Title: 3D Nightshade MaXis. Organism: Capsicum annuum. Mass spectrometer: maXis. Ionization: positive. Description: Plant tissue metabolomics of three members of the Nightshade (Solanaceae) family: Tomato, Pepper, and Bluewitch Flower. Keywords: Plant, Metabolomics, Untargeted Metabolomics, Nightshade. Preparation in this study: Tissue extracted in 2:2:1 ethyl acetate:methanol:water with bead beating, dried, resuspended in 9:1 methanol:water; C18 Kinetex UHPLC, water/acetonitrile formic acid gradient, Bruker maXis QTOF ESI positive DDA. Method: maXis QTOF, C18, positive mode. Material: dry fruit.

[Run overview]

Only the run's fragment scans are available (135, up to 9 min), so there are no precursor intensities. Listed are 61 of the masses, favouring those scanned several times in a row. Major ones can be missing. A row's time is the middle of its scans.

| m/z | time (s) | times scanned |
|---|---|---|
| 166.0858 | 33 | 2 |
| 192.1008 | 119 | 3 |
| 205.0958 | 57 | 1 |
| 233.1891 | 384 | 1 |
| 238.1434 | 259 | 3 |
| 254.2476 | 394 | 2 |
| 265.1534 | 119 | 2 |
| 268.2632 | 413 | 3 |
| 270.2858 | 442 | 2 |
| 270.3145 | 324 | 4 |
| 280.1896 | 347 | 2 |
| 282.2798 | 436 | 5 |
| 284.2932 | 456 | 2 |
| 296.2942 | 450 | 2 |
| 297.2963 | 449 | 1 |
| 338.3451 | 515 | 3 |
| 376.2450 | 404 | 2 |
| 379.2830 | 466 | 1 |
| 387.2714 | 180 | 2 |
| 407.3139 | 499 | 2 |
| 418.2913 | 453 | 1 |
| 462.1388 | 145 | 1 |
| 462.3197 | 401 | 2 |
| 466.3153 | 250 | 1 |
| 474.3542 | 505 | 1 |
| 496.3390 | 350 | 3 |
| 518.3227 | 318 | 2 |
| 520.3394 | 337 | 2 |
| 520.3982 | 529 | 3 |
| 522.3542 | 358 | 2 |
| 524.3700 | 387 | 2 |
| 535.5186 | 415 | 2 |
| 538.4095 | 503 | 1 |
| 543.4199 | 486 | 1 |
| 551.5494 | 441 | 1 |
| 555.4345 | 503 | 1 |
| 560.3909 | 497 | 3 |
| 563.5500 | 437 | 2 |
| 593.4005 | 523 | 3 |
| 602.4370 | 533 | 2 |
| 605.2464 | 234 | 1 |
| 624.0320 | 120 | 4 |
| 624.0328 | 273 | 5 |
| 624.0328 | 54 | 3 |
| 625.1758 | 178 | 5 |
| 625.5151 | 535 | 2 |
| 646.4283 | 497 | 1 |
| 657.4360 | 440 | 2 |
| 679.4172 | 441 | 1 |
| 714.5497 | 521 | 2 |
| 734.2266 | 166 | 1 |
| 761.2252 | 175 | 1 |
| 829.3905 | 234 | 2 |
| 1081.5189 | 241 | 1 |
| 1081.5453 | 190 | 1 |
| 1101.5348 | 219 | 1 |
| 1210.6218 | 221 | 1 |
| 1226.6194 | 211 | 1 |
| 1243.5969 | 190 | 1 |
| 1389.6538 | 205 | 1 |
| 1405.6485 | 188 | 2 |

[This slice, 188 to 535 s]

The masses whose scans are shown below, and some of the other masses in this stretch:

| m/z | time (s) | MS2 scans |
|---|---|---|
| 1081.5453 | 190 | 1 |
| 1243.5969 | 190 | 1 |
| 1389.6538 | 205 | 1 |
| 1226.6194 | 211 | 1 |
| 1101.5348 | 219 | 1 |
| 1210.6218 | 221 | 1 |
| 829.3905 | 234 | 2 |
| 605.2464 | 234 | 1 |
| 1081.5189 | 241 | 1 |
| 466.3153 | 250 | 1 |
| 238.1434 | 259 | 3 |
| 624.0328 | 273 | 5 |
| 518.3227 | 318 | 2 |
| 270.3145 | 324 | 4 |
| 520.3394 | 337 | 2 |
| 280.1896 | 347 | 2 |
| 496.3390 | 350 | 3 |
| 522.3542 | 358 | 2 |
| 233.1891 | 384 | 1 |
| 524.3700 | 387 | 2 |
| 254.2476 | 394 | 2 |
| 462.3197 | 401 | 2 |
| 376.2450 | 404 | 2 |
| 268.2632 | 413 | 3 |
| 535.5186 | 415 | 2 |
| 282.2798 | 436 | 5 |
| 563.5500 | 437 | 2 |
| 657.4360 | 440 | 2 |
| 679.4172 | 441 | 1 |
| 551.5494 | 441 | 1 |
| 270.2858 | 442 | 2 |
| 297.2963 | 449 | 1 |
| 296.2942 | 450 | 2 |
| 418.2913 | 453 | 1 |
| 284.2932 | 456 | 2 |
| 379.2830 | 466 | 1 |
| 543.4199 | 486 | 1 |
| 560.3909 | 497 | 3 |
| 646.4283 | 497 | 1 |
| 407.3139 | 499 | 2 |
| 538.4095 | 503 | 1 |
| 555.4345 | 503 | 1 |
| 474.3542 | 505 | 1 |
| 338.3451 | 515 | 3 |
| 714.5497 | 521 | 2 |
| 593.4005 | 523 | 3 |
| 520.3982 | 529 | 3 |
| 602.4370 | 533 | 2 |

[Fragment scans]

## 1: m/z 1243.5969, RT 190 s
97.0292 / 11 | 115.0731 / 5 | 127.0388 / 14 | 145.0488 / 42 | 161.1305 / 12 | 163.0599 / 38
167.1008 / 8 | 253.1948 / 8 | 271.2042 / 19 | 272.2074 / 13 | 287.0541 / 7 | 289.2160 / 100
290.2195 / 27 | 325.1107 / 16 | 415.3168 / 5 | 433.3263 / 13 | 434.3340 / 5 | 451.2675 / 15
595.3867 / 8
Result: [M+H]+ of C57H94O29; a weak lead is CC1CCC2(OC1)OC1CC3C4CCC5CC(OC6OC(CO)C(O)C(OC7OC(CO)C(OC8OC(CO)C(O)C(OC9OC(CO)C(O)C(O)C9O)C8OC8OC(CO)C(O)C(O)C8O)C(O)C7O)C6O)C(O)CC5(C)C4CCC3(C)C1C2C or something close to it. Estimated probability 0.52. Class: Steroids and steroid derivatives.
Assigned peaks: m/z 97.0292 C5H5O2+ | m/z 127.0388 C6H7O3+ | m/z 145.0488 C6H9O4+ | m/z 161.1305 C12H17+ | m/z 163.0599 C6H11O5+ | m/z 253.1948 C19H25+ | m/z 271.2042 C19H27O+ | m/z 287.0541 C15H11O6+ | m/z 289.2160 C19H29O2+ | m/z 325.1107 C12H21O10+ | m/z 415.3168 C27H43O3+ | m/z 433.3263 C27H45O4+ | m/z 451.2675 C25H39O7+

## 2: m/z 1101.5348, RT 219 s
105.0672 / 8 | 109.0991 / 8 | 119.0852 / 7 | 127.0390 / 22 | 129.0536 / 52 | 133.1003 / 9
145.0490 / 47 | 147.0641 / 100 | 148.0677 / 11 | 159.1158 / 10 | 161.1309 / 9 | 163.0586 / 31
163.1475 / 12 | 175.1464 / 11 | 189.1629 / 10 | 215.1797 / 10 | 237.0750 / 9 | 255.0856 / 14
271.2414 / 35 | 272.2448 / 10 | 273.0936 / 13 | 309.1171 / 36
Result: Likely formula C50H84O26 ([M+H]+, ion C50H85O26+). Estimated probability 0.96.
Chance of each structure for C50H84O26 [M+H]+: C=CC(C)(CCC=C(C)CCC=C(C)CCC=C(C)COC1OC(COC2OC(C)C(O)C(O)C2O)C(O)C(O)C1OC1OC(CO)C(O)C(O)C1O)OC1OC(CO)C(O)C(O)C1OC1OC(CO)C(O)C(O)C1O: 20% | Capsianoside III, C=CC(C)(CCC=C(C)CCC=C(C)CCC=C(C)COC1OC(CO)C(O)C(O)C1OC1OC(COC2OC(C)C(O)C(O)C2O)C(O)C(O)C1O)OC1OC(CO)C(O)C(O)C1OC1OC(CO)C(O)C(O)C1O: 17% | C=CC(C)(CCC=C(C)CCC=C(C)CCC=C(C)COC1OC(COC2OC(C)C(O)C(O)C2O)C(O)C(O)C1OC1OC(CO)C(O)C(O)C1O)OC1OC(CO)C(OC2OC(CO)C(O)C(O)C2O)C(O)C1O: 5% | C=CC(C)(CCC=C(C)CCC=C(C)C(O)CC=C(C)COC1OC(COC2OC(C)C(O)C(O)C2O)C(OC2OC(C)C(O)C(O)C2O)C(O)C1O)OC1OC(CO)C(O)C(O)C1OC1OC(CO)C(O)C(O)C1O: 4% | not listed: 54%
Assigned peaks: m/z 119.0852 C9H11+ | m/z 127.0390 C6H7O3+ | m/z 129.0536 C6H9O3+ | m/z 133.1003 C10H13+ | m/z 145.0490 C6H9O4+ | m/z 147.0641 C6H11O4+ | m/z 159.1158 C12H15+ | m/z 161.1309 C12H17+ | m/z 163.0586 C6H11O5+ | m/z 163.1475 C12H19+ | m/z 175.1464 C13H19+ | m/z 189.1629 C14H21+ | m/z 215.1797 C16H23+ | m/z 237.0750 C12H13O5+ | m/z 255.0856 C12H15O6+ | m/z 271.2414 C20H31+ | m/z 273.0936 C12H17O7+ | m/z 309.1171 C12H21O9+

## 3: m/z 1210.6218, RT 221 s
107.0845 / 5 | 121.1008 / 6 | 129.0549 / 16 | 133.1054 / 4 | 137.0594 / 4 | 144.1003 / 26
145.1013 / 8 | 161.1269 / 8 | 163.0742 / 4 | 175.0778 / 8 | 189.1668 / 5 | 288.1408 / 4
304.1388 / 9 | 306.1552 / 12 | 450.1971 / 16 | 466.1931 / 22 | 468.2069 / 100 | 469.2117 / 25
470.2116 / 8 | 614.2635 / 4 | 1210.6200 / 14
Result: Tentative composition C57H96NO26+. Estimated probability 0.54.
Assigned peaks: m/z 107.0845 C8H11+ | m/z 121.1008 C9H13+ | m/z 129.0549 C6H9O3+ | m/z 137.0594 C8H9O2+ | m/z 144.1003 C7H14NO2+ | m/z 163.0742 C10H11O2+ | m/z 288.1408 C13H22NO6+ | m/z 304.1388 C13H22NO7+ | m/z 306.1552 C13H24NO7+ | m/z 450.1971 C19H32NO11+ | m/z 466.1931 C19H32NO12+ | m/z 468.2069 C19H34NO12+ | m/z 1210.6200 C57H96NO26+ precursor

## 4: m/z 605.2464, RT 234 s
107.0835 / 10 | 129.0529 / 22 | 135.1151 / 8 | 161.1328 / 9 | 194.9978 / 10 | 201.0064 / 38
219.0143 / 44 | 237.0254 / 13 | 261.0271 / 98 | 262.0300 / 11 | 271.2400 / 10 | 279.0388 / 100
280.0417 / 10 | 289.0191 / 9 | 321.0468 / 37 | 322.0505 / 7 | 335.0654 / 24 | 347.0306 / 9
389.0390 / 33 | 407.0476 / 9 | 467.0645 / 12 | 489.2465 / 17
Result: Fragments with one fitting formula: 161.1328 C12H17+. Formula: undetermined. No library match.

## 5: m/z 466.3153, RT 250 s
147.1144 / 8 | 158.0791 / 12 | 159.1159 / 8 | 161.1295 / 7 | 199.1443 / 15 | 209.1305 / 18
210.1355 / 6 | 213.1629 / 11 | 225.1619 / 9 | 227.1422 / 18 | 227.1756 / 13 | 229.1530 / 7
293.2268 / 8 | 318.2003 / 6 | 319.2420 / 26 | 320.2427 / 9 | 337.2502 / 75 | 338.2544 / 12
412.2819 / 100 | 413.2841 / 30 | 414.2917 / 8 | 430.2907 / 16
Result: Likely glycocholic acid, CC(CCC(=O)NCC(=O)O)C1CCC2C3C(O)CC4CC(O)CCC4(C)C3CC(O)C12C (C26H43NO6, [M+H]+). Estimated probability 0.87. Class: Steroids and steroid derivatives.
Chance of each structure for C26H43NO6 [M+H]+: glycocholic acid, CC(CCC(=O)NCC(=O)O)C1CCC2C3C(O)CC4CC(O)CCC4(C)C3CC(O)C12C: 87% | not listed: 13%
Assigned peaks: m/z 158.0791 C7H12NO3+ (*C(C)CCC(=O)NCC(=O)O) | m/z 159.1159 C12H15+ | m/z 209.1305 C16H17+ | m/z 213.1629 C16H21+ | m/z 225.1619 C17H21+ | m/z 227.1422 C16H19O+ | m/z 319.2420 C24H31+ | m/z 337.2502 C24H33O+ | m/z 412.2819 C26H38NO3+ (3 H2O lost) | m/z 430.2907 C26H40NO4+ (2 H2O lost)

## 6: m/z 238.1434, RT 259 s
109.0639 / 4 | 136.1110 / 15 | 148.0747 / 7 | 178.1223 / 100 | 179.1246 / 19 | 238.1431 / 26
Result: Likely formula C13H19NO3 ([M+H]+, ion C13H20NO3+). Estimated probability 0.86.
Assigned peaks: m/z 109.0639 C7H9O+ | m/z 136.1110 C9H14N+ | m/z 148.0747 C9H10NO+ (C4H10O2 lost) | m/z 178.1223 C11H16NO+ (C2H4O2 lost) | m/z 238.1431 C13H20NO3+ precursor

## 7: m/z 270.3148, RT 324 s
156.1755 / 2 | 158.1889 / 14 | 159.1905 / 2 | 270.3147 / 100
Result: Likely Dimethyldioctylammonium, CCCCCCCC[N+](C)(C)CCCCCCCC (C18H40N, [M]+). Estimated probability 0.83. Class: Organonitrogen compounds.
Chance of each structure for C18H40N [M]+: Dimethyldioctylammonium, CCCCCCCC[N+](C)(C)CCCCCCCC: 83% | not listed: 17%
Assigned peaks: m/z 158.1889 C10H24N+ | m/z 270.3147 C18H40N+ precursor

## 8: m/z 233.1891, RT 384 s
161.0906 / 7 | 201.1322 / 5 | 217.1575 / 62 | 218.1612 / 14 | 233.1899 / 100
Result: Likely formula C16H24O ([M+H]+, ion C16H25O+). Estimated probability 0.74.
Assigned peaks: m/z 217.1575 C15H21O+ (CH4 lost) | m/z 233.1899 C16H25O+ precursor

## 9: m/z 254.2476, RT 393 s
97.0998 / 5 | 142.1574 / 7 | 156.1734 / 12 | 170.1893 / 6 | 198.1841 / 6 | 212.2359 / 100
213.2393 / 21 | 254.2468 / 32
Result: Likely formula C16H31NO ([M+H]+, ion C16H32NO+). Estimated probability 0.74.
Assigned peaks: m/z 97.0998 C7H13+ | m/z 142.1574 C9H20N+ | m/z 156.1734 C10H22N+ (C6H10O lost) | m/z 170.1893 C11H24N+ (C5H8O lost) | m/z 198.1841 C12H24NO+ (C4H8 lost) | m/z 212.2359 C14H30N+ (C2H2O lost) | m/z 254.2468 C16H32NO+ precursor

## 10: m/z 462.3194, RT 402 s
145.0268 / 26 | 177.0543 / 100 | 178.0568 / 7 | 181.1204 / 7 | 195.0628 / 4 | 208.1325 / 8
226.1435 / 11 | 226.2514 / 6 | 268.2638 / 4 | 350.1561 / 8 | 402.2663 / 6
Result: Formula candidates: C27H44NO5+, score 0.60. Under C27H44NO5+: peaks explained: 268.2638 C17H34NO+, 226.2514 C15H32N+, 226.1435 C12H20NO3+, 208.1325 C12H18NO2+, 195.0628 C10H11O4+, 181.1204 C11H17O2+, 177.0543 C10H9O3+, 145.0268 C9H5O2+. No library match.

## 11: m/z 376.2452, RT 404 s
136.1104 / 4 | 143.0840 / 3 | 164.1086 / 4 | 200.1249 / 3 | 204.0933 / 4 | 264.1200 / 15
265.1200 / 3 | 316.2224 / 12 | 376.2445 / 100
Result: Likely formula C20H35NO4 ([M+Na]+, ion C20H35NNaO4+). Estimated probability 0.72.
Assigned peaks: m/z 136.1104 C9H14N+ | m/z 143.0840 C11H11+ | m/z 200.1249 C8H19NNaO3+ | m/z 264.1200 C12H19NNaO4+ | m/z 316.2224 C18H31NNaO2+ (C2H4O2 lost) | m/z 376.2445 C20H35NNaO4+ precursor

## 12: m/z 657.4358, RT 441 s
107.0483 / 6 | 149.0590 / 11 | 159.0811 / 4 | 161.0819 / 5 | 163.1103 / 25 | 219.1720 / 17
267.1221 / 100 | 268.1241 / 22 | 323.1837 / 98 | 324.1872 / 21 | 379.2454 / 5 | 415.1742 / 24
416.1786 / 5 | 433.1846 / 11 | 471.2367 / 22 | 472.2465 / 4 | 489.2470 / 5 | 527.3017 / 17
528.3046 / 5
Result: Tentatively CC(C)(C)c1cc(CCC(=O)OCC(CO)(CO)COC(=O)CCc2cc(C(C)(C)C)c(O)c(C(C)(C)C)c2)cc(C(C)(C)C)c1O (C39H60O8, [M+H]+). Estimated probability 0.65.
Chance of each structure for C39H60O8 [M+H]+: CC(C)(C)c1cc(CCC(=O)OCC(CO)(CO)COC(=O)CCc2cc(C(C)(C)C)c(O)c(C(C)(C)C)c2)cc(C(C)(C)C)c1O: 65% | CC(C)(C)c1cc(CCC(=O)OCC(C)(COC(=O)CCc2cc(C(C)(C)C)c(O)c(C(C)(C)C)c2)C(O)O)cc(C(C)(C)C)c1O: 7% | not listed: 28%
Assigned peaks: m/z 107.0483 C7H7O+ | m/z 149.0590 C9H9O2+ | m/z 163.1103 C11H15O+ | m/z 219.1720 C15H23O+ | m/z 267.1221 C14H19O5+ | m/z 323.1837 C18H27O5+ | m/z 379.2454 C22H35O5+ | m/z 415.1742 C23H27O7+ | m/z 433.1846 C23H29O8+ | m/z 471.2367 C27H35O7+ | m/z 489.2470 C27H37O8+ | m/z 527.3017 C31H43O7+

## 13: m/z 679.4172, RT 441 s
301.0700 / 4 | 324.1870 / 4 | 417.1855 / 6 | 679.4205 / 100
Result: Elutes with scan 12, and the two masses fit one molecule, C39H60O8, as [M+H]+ there and [M+Na]+ here. Tentatively CC(C)(C)c1cc(CCC(=O)OCC(CO)(CO)COC(=O)CCc2cc(C(C)(C)C)c(O)c(C(C)(C)C)c2)cc(C(C)(C)C)c1O (C39H60O8, [M+Na]+). This scan alone may not settle the call. Estimated probability 0.56.
Chance of each structure for C39H60O8 [M+Na]+: CC(C)(C)c1cc(CCC(=O)OCC(CO)(CO)COC(=O)CCc2cc(C(C)(C)C)c(O)c(C(C)(C)C)c2)cc(C(C)(C)C)c1O: 56% | not listed: 44%
Assigned peaks: m/z 301.0700 C16H13O6+ | m/z 679.4205 C39H60NaO8+ precursor

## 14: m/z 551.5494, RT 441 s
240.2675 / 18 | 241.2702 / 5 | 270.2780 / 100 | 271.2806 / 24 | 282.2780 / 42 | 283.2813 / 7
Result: Tentative composition C35H71N2O2+. Estimated probability 0.73.
Chance of each structure for C35H70N2O2 [M+H]+: CCCCCCCCCCCCCCCN(CN(CCCCCCCCCCCCCCC)C(C)=O)C(C)=O (in silico): 10% | not listed: 90%
Assigned peaks: m/z 240.2675 C16H34N+ | m/z 270.2780 C17H36NO+ | m/z 282.2780 C18H36NO+

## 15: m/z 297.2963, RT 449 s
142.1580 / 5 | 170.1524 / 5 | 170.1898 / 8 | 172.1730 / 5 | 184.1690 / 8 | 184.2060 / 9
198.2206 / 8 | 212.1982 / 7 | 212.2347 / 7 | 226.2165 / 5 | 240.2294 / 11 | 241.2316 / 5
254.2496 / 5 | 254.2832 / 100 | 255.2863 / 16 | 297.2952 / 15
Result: Tentative composition C19H38NO+. What was isolated is the M+1 isotope of that ion. Estimated probability 0.78.

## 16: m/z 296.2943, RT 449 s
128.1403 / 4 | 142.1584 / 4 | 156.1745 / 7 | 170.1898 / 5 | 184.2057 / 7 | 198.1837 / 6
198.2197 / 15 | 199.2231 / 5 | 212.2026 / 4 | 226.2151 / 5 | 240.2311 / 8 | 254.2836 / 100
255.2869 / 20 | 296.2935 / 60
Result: Likely formula C19H37NO ([M+H]+, ion C19H38NO+). Estimated probability 0.73.
Chance of each structure for C19H37NO [M+H]+: CCCCCCCCC=CCCCCCCCNC(C)=O (in silico): 19% | not listed: 81%
Assigned peaks: m/z 142.1584 C9H20N+ | m/z 156.1745 C10H22N+ | m/z 170.1898 C11H24N+ | m/z 184.2057 C12H26N+ | m/z 198.1837 C12H24NO+ (C7H14 lost) | m/z 198.2197 C13H28N+ (C6H10O lost) | m/z 226.2151 C14H28NO+ (C5H10 lost) | m/z 240.2311 C15H30NO+ (C4H8 lost) | m/z 254.2836 C17H36N+ (C2H2O lost) | m/z 296.2935 C19H38NO+ precursor

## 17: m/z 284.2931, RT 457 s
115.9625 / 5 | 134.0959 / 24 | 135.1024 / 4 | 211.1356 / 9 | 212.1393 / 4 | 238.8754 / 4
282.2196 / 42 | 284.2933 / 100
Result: Tentative composition C18H38NO+.

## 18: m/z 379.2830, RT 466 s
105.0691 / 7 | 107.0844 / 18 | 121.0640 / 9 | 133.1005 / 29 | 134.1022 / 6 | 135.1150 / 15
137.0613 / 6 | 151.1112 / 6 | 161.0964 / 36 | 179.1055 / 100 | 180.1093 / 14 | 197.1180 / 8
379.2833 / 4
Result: Likely formula C23H38O4 ([M+H]+, ion C23H39O4+). Estimated probability 0.81.
Chance of each structure for C23H38O4 [M+H]+: CCCCCCCCCCCC(=O)OC1CC(C)(C)C2=CC(=O)OC2(C)C1 (in silico): 19% | not listed: 81%
Assigned peaks: m/z 105.0691 C8H9+ | m/z 107.0844 C8H11+ | m/z 121.0640 C8H9O+ | m/z 133.1005 C10H13+ | m/z 135.1150 C10H15+ | m/z 151.1112 C10H15O+ | m/z 161.0964 C11H13O+ | m/z 179.1055 C11H15O2+ | m/z 379.2833 C23H39O4+ precursor

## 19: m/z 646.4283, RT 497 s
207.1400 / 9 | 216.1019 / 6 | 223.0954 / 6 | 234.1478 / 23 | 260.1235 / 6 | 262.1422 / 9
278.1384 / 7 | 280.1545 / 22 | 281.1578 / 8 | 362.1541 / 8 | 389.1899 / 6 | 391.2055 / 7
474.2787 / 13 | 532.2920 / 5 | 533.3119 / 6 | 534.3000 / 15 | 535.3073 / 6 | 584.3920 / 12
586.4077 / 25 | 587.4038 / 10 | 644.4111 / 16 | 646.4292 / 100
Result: Tentative composition C35H61NNaO8+. This scan alone may not settle the call. Estimated probability 0.74.
Assigned peaks: m/z 216.1019 C13H14NO2+ | m/z 223.0954 C12H15O4+ | m/z 234.1478 C14H20NO2+ | m/z 260.1235 C13H19NNaO3+ | m/z 278.1384 C15H20NO4+ | m/z 280.1545 C15H22NO4+ | m/z 362.1541 C17H25NNaO6+ | m/z 389.1899 C20H30NaO6+ | m/z 391.2055 C20H32NaO6+ | m/z 474.2787 C25H41NNaO6+ | m/z 534.3000 C27H45NNaO8+ | m/z 646.4292 C35H61NNaO8+ precursor

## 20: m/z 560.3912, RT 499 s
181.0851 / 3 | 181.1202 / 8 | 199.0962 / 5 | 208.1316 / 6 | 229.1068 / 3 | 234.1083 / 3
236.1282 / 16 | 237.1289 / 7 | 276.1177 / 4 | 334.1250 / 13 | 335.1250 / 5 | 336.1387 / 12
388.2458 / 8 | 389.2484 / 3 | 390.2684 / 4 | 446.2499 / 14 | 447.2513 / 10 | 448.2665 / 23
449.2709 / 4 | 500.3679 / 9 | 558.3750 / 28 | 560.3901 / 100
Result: Likely formula C31H55NO6 ([M+Na]+, ion C31H55NNaO6+). This scan alone may not settle the call. Estimated probability 0.76.
Assigned peaks: m/z 181.0851 C10H13O3+ | m/z 199.0962 C10H15O4+ | m/z 208.1316 C12H18NO2+ | m/z 229.1068 C11H17O5+ | m/z 234.1083 C11H17NNaO3+ | m/z 236.1282 C13H18NO3+ | m/z 276.1177 C13H19NNaO4+ | m/z 334.1250 C15H21NNaO6+ | m/z 336.1387 C15H23NNaO6+ | m/z 388.2458 C21H35NNaO4+ | m/z 446.2499 C23H37NNaO6+ | m/z 448.2665 C23H39NNaO6+ | m/z 500.3679 C29H51NNaO4+ (C2H4O2 lost) | m/z 560.3901 C31H55NNaO6+ precursor

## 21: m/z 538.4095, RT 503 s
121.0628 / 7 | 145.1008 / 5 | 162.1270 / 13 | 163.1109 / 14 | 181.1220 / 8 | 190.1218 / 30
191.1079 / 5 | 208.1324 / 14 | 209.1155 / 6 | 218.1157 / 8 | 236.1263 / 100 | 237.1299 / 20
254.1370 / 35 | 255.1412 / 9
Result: Tentative composition C31H56NO6+. Estimated probability 0.65.
Assigned peaks: m/z 145.1008 C11H13+ | m/z 162.1270 C11H16N+ | m/z 163.1109 C11H15O+ | m/z 181.1220 C11H17O2+ | m/z 190.1218 C12H16NO+ | m/z 208.1324 C12H18NO2+ | m/z 209.1155 C12H17O3+ | m/z 218.1157 C13H16NO2+ | m/z 236.1263 C13H18NO3+ | m/z 254.1370 C13H20NO4+

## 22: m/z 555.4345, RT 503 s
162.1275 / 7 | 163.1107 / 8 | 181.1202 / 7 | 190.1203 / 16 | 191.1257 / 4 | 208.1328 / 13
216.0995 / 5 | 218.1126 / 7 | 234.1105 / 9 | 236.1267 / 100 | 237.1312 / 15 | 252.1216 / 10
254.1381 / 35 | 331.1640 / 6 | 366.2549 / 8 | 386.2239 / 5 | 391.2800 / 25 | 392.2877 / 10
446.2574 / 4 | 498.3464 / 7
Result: Tentative composition C31H59N2O6+. Another ion of the same compound would help confirm this. Estimated probability 0.71.
Assigned peaks: m/z 162.1275 C11H16N+ | m/z 163.1107 C11H15O+ | m/z 181.1202 C11H17O2+ | m/z 190.1203 C12H16NO+ | m/z 208.1328 C12H18NO2+ | m/z 216.0995 C13H14NO2+ | m/z 234.1105 C13H16NO3+ | m/z 236.1267 C13H18NO3+ | m/z 252.1216 C13H18NO4+ | m/z 254.1381 C13H20NO4+ | m/z 391.2800 C19H39N2O6+

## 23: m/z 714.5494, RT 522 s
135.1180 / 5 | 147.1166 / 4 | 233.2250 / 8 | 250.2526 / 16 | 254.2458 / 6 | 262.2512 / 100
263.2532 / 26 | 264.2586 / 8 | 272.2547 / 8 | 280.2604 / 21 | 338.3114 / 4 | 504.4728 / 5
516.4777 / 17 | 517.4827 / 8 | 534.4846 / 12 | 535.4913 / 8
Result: A weak lead: HexCer 34:2;O3, C40H75NO9, [M+H]+. Estimated probability 0.53.
Assigned peaks: m/z 147.1166 C11H15+ | m/z 233.2250 C17H29+ | m/z 250.2526 C17H32N+ | m/z 254.2458 C16H32NO+ | m/z 262.2512 C18H32N+ | m/z 280.2604 C18H34NO+ | m/z 504.4728 C33H62NO2+ | m/z 516.4777 C34H62NO2+ | m/z 534.4846 C34H64NO3+

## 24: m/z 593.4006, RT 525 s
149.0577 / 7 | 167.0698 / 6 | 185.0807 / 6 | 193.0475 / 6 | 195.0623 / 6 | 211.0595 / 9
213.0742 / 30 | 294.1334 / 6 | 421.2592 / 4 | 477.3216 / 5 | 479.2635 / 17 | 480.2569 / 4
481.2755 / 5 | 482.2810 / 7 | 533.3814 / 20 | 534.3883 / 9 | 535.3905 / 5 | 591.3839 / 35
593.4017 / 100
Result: Composition C32H58NaO8+; not identified further. Estimated probability 0.93.
Assigned peaks: m/z 167.0698 C9H11O3+ | m/z 185.0807 C9H13O4+ | m/z 195.0623 C8H12NaO4+ | m/z 211.0595 C10H11O5+ | m/z 213.0742 C10H13O5+ | m/z 481.2755 C24H42NaO8+ | m/z 593.4017 C32H58NaO8+ precursor

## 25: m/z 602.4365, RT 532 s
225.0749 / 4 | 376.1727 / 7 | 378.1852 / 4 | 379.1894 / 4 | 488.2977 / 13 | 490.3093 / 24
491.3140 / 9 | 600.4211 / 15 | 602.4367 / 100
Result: Tentative composition C34H61NNaO6+. This scan alone may not settle the call. Estimated probability 0.83.
Assigned peaks: m/z 225.0749 C11H13O5+ | m/z 376.1727 C18H27NNaO6+ | m/z 378.1852 C18H29NNaO6+ | m/z 488.2977 C26H43NNaO6+ | m/z 490.3093 C26H45NNaO6+ | m/z 602.4367 C34H61NNaO6+ precursor

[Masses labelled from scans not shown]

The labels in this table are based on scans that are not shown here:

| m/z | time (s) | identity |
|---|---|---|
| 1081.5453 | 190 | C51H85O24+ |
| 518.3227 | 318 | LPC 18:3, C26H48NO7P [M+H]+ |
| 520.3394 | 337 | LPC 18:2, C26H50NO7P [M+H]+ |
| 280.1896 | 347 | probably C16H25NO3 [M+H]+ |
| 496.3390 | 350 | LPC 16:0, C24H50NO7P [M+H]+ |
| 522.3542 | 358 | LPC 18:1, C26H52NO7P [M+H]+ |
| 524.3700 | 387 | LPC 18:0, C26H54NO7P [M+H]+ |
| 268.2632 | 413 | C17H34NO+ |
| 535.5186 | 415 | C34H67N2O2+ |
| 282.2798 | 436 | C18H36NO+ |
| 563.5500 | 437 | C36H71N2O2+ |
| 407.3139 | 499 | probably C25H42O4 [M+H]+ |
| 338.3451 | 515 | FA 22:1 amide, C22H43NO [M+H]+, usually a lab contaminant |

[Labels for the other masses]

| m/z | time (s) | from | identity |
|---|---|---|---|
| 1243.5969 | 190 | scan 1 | tentatively CC1CCC2(OC1)OC1CC3C4CCC5CC(OC6OC(CO)C(O)C(OC7OC(CO)C(OC8OC(CO)C(O)C(OC9OC(CO)C(O)C(O)C9O)C8OC8OC(CO)C(O)C(O)C8O)C(O)C7O)C6O)C(O)CC5(C)C4CCC3(C)C1C2C or an isomer, C57H94O29 [M+H]+ |
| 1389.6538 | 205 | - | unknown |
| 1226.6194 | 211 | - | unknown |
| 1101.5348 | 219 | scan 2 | probably C50H84O26 [M+H]+ |
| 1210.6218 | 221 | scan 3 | tentatively C57H96NO26+ |
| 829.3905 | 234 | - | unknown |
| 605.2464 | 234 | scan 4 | unknown |
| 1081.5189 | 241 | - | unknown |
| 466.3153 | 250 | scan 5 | likely glycocholic acid, C26H43NO6 [M+H]+ |
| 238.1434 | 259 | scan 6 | probably C13H19NO3 [M+H]+ |
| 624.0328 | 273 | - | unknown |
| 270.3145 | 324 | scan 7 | likely Dimethyldioctylammonium, C18H40N [M]+, usually a lab contaminant |
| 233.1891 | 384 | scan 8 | probably C16H24O [M+H]+ |
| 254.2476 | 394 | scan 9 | probably C16H31NO [M+H]+ |
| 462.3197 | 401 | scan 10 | unknown |
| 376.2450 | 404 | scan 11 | probably C20H35NO4 [M+Na]+ |
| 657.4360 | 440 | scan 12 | tentatively CC(C)(C)c1cc(CCC(=O)OCC(CO)(CO)COC(=O)CCc2cc(C(C)(C)C)c(O)c(C(C)(C)C)c2)cc(C(C)(C)C)c1O, C39H60O8 [M+H]+, usually a lab contaminant |
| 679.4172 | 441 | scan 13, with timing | probably [M+Na]+ of the molecule that gives 657.4360 (C39H60O8), usually a lab contaminant |
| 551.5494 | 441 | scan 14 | tentatively C35H71N2O2+ |
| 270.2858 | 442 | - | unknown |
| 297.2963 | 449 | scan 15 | perhaps an isotope peak of C19H38NO+ |
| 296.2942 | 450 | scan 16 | probably C19H37NO [M+H]+ |
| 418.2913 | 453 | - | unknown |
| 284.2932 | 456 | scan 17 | tentatively C18H38NO+ |
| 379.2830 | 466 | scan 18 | probably C23H38O4 [M+H]+ |
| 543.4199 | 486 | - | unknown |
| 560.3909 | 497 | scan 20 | probably C31H55NO6 [M+Na]+ |
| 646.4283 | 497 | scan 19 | tentatively C35H61NNaO8+ |
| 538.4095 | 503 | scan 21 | tentatively C31H56NO6+ |
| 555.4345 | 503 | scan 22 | tentatively C31H59N2O6+ |
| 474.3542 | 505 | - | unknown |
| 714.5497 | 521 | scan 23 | tentatively HexCer 34:2;O3, C40H75NO9 [M+H]+ |
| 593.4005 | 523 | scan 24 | C32H58NaO8+ |
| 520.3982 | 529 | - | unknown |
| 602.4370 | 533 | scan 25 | tentatively C34H61NNaO6+ |

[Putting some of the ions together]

- At 440 s, 2 masses probably come from one molecule, tentatively CC(C)(C)c1cc(CCC(=O)OCC(CO)(CO)COC(=O)CCc2cc(C(C)(C)C)c(O)c(C(C)(C)C)c2)cc(C(C)(C)C)c1O (C39H60O8), usually a lab contaminant: 657.4360 [M+H]+ and 679.4172 [M+Na]+.